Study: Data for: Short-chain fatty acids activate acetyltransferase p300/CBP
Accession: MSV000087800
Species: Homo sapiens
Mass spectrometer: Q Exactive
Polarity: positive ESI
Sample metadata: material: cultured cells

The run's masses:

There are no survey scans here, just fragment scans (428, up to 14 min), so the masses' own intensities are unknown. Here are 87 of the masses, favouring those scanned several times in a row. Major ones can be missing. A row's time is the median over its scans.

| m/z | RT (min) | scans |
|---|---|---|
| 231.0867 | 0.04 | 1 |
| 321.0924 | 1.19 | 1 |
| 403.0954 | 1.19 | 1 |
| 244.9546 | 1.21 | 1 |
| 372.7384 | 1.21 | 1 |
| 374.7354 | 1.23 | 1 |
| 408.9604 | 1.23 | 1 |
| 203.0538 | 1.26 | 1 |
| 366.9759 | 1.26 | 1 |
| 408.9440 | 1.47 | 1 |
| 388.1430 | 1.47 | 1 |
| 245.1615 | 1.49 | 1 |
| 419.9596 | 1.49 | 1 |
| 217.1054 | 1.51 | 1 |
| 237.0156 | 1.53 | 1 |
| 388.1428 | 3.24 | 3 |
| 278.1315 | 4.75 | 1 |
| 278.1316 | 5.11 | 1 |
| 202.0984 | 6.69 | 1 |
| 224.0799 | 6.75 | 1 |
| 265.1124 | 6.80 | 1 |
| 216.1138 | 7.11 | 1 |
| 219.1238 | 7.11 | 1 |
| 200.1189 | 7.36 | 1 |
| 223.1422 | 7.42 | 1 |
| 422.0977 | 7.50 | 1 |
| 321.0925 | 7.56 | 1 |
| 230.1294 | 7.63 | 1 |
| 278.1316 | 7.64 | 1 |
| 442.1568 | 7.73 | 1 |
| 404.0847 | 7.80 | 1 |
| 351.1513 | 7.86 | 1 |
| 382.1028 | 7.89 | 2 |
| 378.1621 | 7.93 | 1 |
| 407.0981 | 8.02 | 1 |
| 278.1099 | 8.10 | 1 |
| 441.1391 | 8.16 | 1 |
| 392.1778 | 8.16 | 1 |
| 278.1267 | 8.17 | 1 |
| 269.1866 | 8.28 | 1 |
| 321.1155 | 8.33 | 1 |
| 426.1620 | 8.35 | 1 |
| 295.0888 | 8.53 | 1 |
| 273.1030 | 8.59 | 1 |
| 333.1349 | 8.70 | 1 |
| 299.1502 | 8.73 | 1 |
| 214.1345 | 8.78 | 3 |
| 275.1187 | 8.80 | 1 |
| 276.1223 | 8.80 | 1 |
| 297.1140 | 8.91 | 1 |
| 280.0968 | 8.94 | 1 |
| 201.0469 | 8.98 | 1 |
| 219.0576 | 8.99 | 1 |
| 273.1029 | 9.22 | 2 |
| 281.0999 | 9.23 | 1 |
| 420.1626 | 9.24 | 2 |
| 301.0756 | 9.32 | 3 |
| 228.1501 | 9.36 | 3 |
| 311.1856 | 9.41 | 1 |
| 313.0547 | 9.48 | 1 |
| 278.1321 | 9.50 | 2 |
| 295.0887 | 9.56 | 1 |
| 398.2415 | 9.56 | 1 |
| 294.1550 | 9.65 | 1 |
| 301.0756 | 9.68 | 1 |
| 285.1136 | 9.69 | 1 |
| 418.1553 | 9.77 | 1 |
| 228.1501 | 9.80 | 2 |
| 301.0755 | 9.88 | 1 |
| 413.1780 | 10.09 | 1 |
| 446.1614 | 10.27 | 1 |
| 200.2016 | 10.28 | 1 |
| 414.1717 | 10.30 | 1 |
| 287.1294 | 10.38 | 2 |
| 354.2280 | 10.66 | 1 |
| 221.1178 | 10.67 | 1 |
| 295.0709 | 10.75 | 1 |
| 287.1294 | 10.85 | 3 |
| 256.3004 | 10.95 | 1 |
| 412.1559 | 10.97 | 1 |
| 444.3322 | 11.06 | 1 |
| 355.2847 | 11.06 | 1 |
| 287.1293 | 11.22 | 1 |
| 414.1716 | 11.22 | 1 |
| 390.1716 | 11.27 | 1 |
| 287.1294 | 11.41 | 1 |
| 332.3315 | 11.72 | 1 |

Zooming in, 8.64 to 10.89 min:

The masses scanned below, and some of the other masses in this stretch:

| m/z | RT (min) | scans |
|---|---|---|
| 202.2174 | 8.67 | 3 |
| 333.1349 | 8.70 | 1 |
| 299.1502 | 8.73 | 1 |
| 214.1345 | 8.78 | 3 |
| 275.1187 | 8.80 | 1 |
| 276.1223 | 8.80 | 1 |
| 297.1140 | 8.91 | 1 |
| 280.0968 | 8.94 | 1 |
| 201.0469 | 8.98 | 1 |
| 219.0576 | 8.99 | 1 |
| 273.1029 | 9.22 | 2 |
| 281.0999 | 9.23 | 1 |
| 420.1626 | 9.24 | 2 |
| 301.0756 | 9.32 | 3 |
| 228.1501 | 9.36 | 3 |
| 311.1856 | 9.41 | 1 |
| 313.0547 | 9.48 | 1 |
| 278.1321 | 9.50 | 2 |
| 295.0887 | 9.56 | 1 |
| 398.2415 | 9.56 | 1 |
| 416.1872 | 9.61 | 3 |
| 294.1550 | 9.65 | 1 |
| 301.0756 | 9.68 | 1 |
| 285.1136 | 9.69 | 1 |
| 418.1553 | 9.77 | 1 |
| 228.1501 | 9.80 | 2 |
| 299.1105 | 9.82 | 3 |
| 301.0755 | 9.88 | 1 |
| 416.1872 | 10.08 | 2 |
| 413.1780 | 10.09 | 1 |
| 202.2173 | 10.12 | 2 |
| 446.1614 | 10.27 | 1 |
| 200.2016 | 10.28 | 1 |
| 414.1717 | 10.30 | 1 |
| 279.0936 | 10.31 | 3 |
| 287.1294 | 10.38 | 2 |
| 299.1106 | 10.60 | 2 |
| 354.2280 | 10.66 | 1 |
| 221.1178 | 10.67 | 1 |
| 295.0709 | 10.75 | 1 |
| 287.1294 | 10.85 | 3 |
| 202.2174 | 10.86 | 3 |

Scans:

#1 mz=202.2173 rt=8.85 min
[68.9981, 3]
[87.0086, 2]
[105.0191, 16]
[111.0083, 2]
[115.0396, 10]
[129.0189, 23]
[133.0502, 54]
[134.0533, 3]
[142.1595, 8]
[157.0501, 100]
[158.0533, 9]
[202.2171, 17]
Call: Best ion formula, uncertain: C12H28NO+. This spectrum alone may not be enough to confirm it. Some main peaks are unassigned, so the spectrum may be mixed.

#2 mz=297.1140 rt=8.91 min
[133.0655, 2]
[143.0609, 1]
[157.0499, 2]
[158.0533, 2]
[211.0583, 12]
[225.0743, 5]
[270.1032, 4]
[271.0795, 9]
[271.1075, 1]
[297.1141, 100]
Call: Losses from the precursor: HCN to 270.1032. Low-mass fragments fit 143.0609 C9H7N2+.

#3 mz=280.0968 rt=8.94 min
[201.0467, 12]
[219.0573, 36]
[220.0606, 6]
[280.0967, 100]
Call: Best ion formula, uncertain: C18H16OP+. What was isolated is the M+1 isotope of that ion.

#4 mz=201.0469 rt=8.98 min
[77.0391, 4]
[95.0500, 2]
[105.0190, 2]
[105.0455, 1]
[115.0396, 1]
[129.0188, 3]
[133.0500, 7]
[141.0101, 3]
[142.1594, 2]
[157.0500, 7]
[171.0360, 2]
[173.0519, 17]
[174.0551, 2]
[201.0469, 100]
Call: Losses from the precursor: CO to 173.0519, CH2O to 171.0360. Best ion formula, uncertain: C12H10OP+. A better scan would help confirm this.

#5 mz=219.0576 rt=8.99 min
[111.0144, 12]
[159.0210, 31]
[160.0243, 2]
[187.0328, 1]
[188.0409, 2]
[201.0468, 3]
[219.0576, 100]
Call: Losses from the precursor: H2O to 201.0468. Best ion formula, uncertain: C12H12O2P+.

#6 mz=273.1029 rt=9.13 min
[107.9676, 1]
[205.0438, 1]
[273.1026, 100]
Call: The ion is C18H13N2O+. A better scan would help confirm this.

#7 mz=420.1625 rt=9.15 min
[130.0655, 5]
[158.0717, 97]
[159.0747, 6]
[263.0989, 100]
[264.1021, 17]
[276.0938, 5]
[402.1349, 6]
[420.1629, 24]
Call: Low-mass fragments fit 158.0717 C9H8N3+. Formula candidates: C20H27ClN5OS+, score 0.14.

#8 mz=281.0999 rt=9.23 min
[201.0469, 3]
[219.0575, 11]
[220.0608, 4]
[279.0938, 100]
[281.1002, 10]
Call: The ion is C12H18NaO6+. Another ion of the same compound would help confirm this. Some main peaks are unassigned, so the spectrum may be mixed.

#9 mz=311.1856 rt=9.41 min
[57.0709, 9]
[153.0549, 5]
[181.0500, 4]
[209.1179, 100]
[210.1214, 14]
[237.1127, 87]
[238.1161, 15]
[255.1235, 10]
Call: Assigned ions: 255.1235 C13H19O5+, 237.1127 C13H17O4+, 209.1179 C12H17O3+, 57.0709 C4H9+. C17H27O5+; most likely C17H26O5 as [M+H]+. No structure assigned.

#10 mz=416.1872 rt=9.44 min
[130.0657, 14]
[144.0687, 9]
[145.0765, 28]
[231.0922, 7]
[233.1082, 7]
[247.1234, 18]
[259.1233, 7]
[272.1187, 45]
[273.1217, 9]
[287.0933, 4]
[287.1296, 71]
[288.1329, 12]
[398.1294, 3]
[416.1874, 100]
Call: Low-mass fragments fit 145.0765 C9H9N2+, 130.0657 C9H8N+.

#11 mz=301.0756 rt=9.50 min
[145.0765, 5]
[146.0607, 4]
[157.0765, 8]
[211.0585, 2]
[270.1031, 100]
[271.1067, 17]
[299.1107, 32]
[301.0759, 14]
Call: Best ion formula, uncertain: C18H15NaOP+. Another ion of the same compound would help confirm this.

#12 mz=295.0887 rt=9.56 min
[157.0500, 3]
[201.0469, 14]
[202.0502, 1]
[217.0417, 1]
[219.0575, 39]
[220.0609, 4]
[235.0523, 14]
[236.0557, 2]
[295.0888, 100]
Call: [M+H]+ of C18H15O2P, probably O=P(Oc1ccccc1)(c1ccccc1)c1ccccc1. Class: Benzene and substituted derivatives.
Chance of each structure for C18H15O2P [M+H]+:
O=P(Oc1ccccc1)(c1ccccc1)c1ccccc1 (0.74)
none of these (0.26)

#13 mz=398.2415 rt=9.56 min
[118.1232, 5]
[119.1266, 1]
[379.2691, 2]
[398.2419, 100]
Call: Tentatively CC(C)(C)C(=O)Nc1cc(NC(=O)C(C)(C)C)cc(NC(=O)C(C)(C)C)c1 (C21H33N3O3, [M+Na]+). Another ion of the same compound would help confirm this.

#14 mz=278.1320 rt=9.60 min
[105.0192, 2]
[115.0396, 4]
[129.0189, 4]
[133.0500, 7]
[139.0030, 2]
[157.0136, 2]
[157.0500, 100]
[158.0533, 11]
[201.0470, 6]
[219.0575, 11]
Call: [M+H]+ of C12H20O7, probably Triethyl citrate, CCOC(=O)CC(O)(CC(=O)OCC)C(=O)OCC. Class: Carboxylic acids and derivatives. What was isolated is the M+1 isotope of that ion.

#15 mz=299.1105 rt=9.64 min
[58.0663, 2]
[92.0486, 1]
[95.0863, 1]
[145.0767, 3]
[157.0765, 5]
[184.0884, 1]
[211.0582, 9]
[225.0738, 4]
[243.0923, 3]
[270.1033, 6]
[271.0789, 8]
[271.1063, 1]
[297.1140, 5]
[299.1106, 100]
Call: Losses from the precursor: C2H4 to 271.0789. Assigned product ions: 225.0738 C9H14NaO5+, 211.0582 C8H12NaO5+. Triethyl citrate, CCOC(=O)CC(O)(CC(=O)OCC)C(=O)OCC; C12H20O7, [M+Na]+. No standard was run.

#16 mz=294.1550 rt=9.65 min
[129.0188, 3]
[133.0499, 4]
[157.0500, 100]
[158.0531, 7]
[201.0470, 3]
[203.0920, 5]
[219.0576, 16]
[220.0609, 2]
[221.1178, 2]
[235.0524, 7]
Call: [M+NH4]+ of C12H20O7, probably Triethyl citrate, CCOC(=O)CC(O)(CC(=O)OCC)C(=O)OCC.
Chance of each structure for C12H20O7 [M+NH4]+:
Triethyl citrate, CCOC(=O)CC(O)(CC(=O)OCC)C(=O)OCC (0.83)
none of these (0.17)

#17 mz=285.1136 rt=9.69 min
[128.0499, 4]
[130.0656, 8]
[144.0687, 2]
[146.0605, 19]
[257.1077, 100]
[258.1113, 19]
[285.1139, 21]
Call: Assigned ions: 130.0656 C9H8N+, 128.0499 C9H6N+. Best ion formula, uncertain: C18H13N4+.

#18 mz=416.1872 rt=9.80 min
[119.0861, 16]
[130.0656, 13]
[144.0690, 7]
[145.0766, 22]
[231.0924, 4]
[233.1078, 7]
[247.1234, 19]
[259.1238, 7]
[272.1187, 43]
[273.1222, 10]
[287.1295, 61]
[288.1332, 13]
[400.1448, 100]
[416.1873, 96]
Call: Low-mass fragments fit 145.0766 C9H9N2+, 130.0656 C9H8N+, 119.0861 C9H11+.

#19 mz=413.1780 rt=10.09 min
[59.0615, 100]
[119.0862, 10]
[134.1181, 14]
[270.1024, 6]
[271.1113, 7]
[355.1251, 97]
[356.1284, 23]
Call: Low-mass fragments fit 134.1181 C6H16NO2+, 119.0862 C9H11+.

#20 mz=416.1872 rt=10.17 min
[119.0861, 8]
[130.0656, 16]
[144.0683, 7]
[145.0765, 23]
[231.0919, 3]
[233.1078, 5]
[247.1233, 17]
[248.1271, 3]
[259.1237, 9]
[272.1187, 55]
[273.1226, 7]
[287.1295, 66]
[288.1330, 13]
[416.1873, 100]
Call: Low-mass fragments fit 145.0765 C9H9N2+, 130.0656 C9H8N+, 119.0861 C9H11+.

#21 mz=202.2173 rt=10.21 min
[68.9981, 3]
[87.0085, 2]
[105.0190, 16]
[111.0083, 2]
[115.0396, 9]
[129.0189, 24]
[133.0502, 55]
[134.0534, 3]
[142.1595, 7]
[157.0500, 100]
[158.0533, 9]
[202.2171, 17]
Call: Best ion formula, uncertain: C12H28NO+. This spectrum alone may not be enough to confirm it. Some main peaks are unassigned, so the spectrum may be mixed.

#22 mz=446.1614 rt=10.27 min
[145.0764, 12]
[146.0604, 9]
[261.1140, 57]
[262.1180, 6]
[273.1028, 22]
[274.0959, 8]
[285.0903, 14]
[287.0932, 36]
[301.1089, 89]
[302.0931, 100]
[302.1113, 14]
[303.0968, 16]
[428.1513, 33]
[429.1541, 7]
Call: Losses from the precursor: H2O to 428.1513. Low-mass fragments fit 146.0604 C9H8NO+, 145.0764 C9H9N2+. Formula candidates: C19H24N7O4S+, score 0.09.

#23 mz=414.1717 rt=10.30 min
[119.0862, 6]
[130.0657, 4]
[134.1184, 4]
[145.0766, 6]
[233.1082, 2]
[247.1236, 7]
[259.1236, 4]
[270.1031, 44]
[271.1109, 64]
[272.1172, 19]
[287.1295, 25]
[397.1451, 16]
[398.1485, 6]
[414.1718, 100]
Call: Losses from the precursor: NH3 to 397.1451. Low-mass fragments fit 145.0766 C9H9N2+, 134.1184 C6H16NO2+, 130.0657 C9H8N+, 119.0862 C9H11+. Formula candidates: C24H26ClN3Na+, score 0.23.

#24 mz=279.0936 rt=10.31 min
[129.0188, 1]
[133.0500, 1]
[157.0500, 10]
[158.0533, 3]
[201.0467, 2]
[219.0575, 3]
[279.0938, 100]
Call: Losses from the precursor: C6H6 to 201.0467. Best ion formula, uncertain: C18H16OP+.

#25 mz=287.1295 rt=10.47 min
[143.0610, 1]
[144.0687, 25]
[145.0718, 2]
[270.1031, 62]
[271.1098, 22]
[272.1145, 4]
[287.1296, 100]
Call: Losses from the precursor: NH3 to 270.1031. Best ion formula, uncertain: C18H15N4+.
Chance of each structure for C18H14N4 [M+H]+:
Nc1ccc(-c2ccc(N)c3cccnc23)c2ncccc12 (in silico) (0.11)
none of these (0.89)

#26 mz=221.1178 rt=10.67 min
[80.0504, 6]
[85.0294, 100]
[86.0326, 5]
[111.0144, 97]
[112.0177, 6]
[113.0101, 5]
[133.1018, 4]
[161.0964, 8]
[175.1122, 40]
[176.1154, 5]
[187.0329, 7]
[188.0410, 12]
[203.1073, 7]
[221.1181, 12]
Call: Losses from the precursor: CH2O2 to 175.1122. Fragment formulas: 203.1073 C13H15O2+, 175.1122 C12H15O+, 161.0964 C11H13O+, 133.1018 C10H13+, 85.0294 C4H5O2+. C13H17O3+; most likely C13H16O3 as [M+H]+. No structure assigned.

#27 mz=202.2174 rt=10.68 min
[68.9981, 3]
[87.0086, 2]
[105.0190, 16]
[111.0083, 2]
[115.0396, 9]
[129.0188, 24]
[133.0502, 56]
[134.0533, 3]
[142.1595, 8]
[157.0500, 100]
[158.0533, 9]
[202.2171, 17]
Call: Best ion formula, uncertain: C12H28NO+. This spectrum alone may not be enough to confirm it. Some main peaks are unassigned, so the spectrum may be mixed.

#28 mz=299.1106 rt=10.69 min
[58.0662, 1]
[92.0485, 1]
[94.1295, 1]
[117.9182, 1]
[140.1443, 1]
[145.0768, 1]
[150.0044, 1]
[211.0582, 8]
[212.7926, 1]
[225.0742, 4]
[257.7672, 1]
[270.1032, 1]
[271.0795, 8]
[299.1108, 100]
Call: Losses from the precursor: C2H4 to 271.0795. [M+Na]+ of C12H20O7, probably Triethyl citrate, CCOC(=O)CC(O)(CC(=O)OCC)C(=O)OCC. Class: Carboxylic acids and derivatives. A better scan would help confirm this.
Chance of each structure for C12H20O7 [M+Na]+:
Triethyl citrate, CCOC(=O)CC(O)(CC(=O)OCC)C(=O)OCC (0.88)
none of these (0.12)

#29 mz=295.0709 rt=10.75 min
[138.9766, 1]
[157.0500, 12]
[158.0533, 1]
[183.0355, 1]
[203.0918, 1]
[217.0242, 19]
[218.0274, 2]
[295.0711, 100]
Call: Losses from the precursor: C6H6 to 217.0242. [M+H]+ of C18H15PS, probably Triphenylphosphine sulfide, S=P(c1ccccc1)(c1ccccc1)c1ccccc1.
Chance of each structure for C18H15PS [M+H]+:
Triphenylphosphine sulfide, S=P(c1ccccc1)(c1ccccc1)c1ccccc1 (0.86)
none of these (0.14)

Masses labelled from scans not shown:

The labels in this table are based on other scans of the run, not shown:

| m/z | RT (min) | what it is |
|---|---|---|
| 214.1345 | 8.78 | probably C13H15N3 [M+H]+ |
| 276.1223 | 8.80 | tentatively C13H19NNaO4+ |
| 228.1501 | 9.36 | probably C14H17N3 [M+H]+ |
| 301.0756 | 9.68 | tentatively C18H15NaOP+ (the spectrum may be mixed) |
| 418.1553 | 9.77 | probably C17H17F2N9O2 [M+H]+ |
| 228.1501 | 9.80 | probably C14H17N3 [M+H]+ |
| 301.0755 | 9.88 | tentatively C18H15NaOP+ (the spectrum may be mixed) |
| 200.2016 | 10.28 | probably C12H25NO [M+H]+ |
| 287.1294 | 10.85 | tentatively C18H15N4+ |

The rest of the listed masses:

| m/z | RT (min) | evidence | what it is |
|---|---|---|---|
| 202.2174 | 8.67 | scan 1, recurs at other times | tentatively C12H28NO+ (the spectrum may be mixed) (perhaps background, or a peak's tail) |
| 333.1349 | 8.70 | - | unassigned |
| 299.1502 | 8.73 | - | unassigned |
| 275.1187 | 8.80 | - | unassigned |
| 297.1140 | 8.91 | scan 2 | unassigned |
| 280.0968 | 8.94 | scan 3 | perhaps an isotope peak of C18H16OP+ |
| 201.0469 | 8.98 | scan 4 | tentatively C12H10OP+ |
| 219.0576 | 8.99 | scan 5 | tentatively C12H12O2P+ |
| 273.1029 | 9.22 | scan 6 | probably C18H13N2O+ |
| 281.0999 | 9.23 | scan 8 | probably C12H18NaO6+ (the spectrum may be mixed) |
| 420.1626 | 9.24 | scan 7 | unassigned |
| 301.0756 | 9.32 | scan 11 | tentatively C18H15NaOP+ |
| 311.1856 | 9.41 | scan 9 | probably C17H26O5 [M+H]+ |
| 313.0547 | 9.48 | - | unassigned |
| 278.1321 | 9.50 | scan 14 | perhaps an isotope peak of C12H21O7+ |
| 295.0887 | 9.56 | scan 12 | likely O=P(Oc1ccccc1)(c1ccccc1)c1ccccc1, C18H15O2P [M+H]+, usually a lab contaminant |
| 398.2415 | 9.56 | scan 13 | tentatively CC(C)(C)C(=O)Nc1cc(NC(=O)C(C)(C)C)cc(NC(=O)C(C)(C)C)c1, C21H33N3O3 [M+Na]+, usually a lab contaminant |
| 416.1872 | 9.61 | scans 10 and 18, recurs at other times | unassigned (perhaps background, or a peak's tail) |
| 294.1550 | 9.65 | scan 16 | likely Triethyl citrate, C12H20O7 [M+NH4]+, usually a lab contaminant |
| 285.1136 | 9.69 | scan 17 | tentatively C18H13N4+ |
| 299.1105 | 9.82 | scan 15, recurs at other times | likely Triethyl citrate, C12H20O7 [M+Na]+, usually a lab contaminant (perhaps background, or a peak's tail) |
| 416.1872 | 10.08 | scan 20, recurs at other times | unassigned (perhaps background, or a peak's tail) |
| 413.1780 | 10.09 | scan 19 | unassigned |
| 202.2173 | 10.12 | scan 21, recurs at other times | tentatively C12H28NO+ (the spectrum may be mixed) (perhaps background, or a peak's tail) |
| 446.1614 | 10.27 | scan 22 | unassigned |
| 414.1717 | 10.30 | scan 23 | unassigned |
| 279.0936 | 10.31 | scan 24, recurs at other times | tentatively C18H16OP+ (perhaps background, or a peak's tail) |
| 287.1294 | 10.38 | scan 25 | tentatively C18H15N4+ |
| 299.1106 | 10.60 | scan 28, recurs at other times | likely Triethyl citrate, C12H20O7 [M+Na]+, usually a lab contaminant (perhaps background, or a peak's tail) |
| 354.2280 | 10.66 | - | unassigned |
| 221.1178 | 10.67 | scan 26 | probably C13H16O3 [M+H]+ |
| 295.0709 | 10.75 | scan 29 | likely Triphenylphosphine sulfide, C18H15PS [M+H]+, usually a lab contaminant |
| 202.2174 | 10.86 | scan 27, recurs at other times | tentatively C12H28NO+ (the spectrum may be mixed) (perhaps background, or a peak's tail) |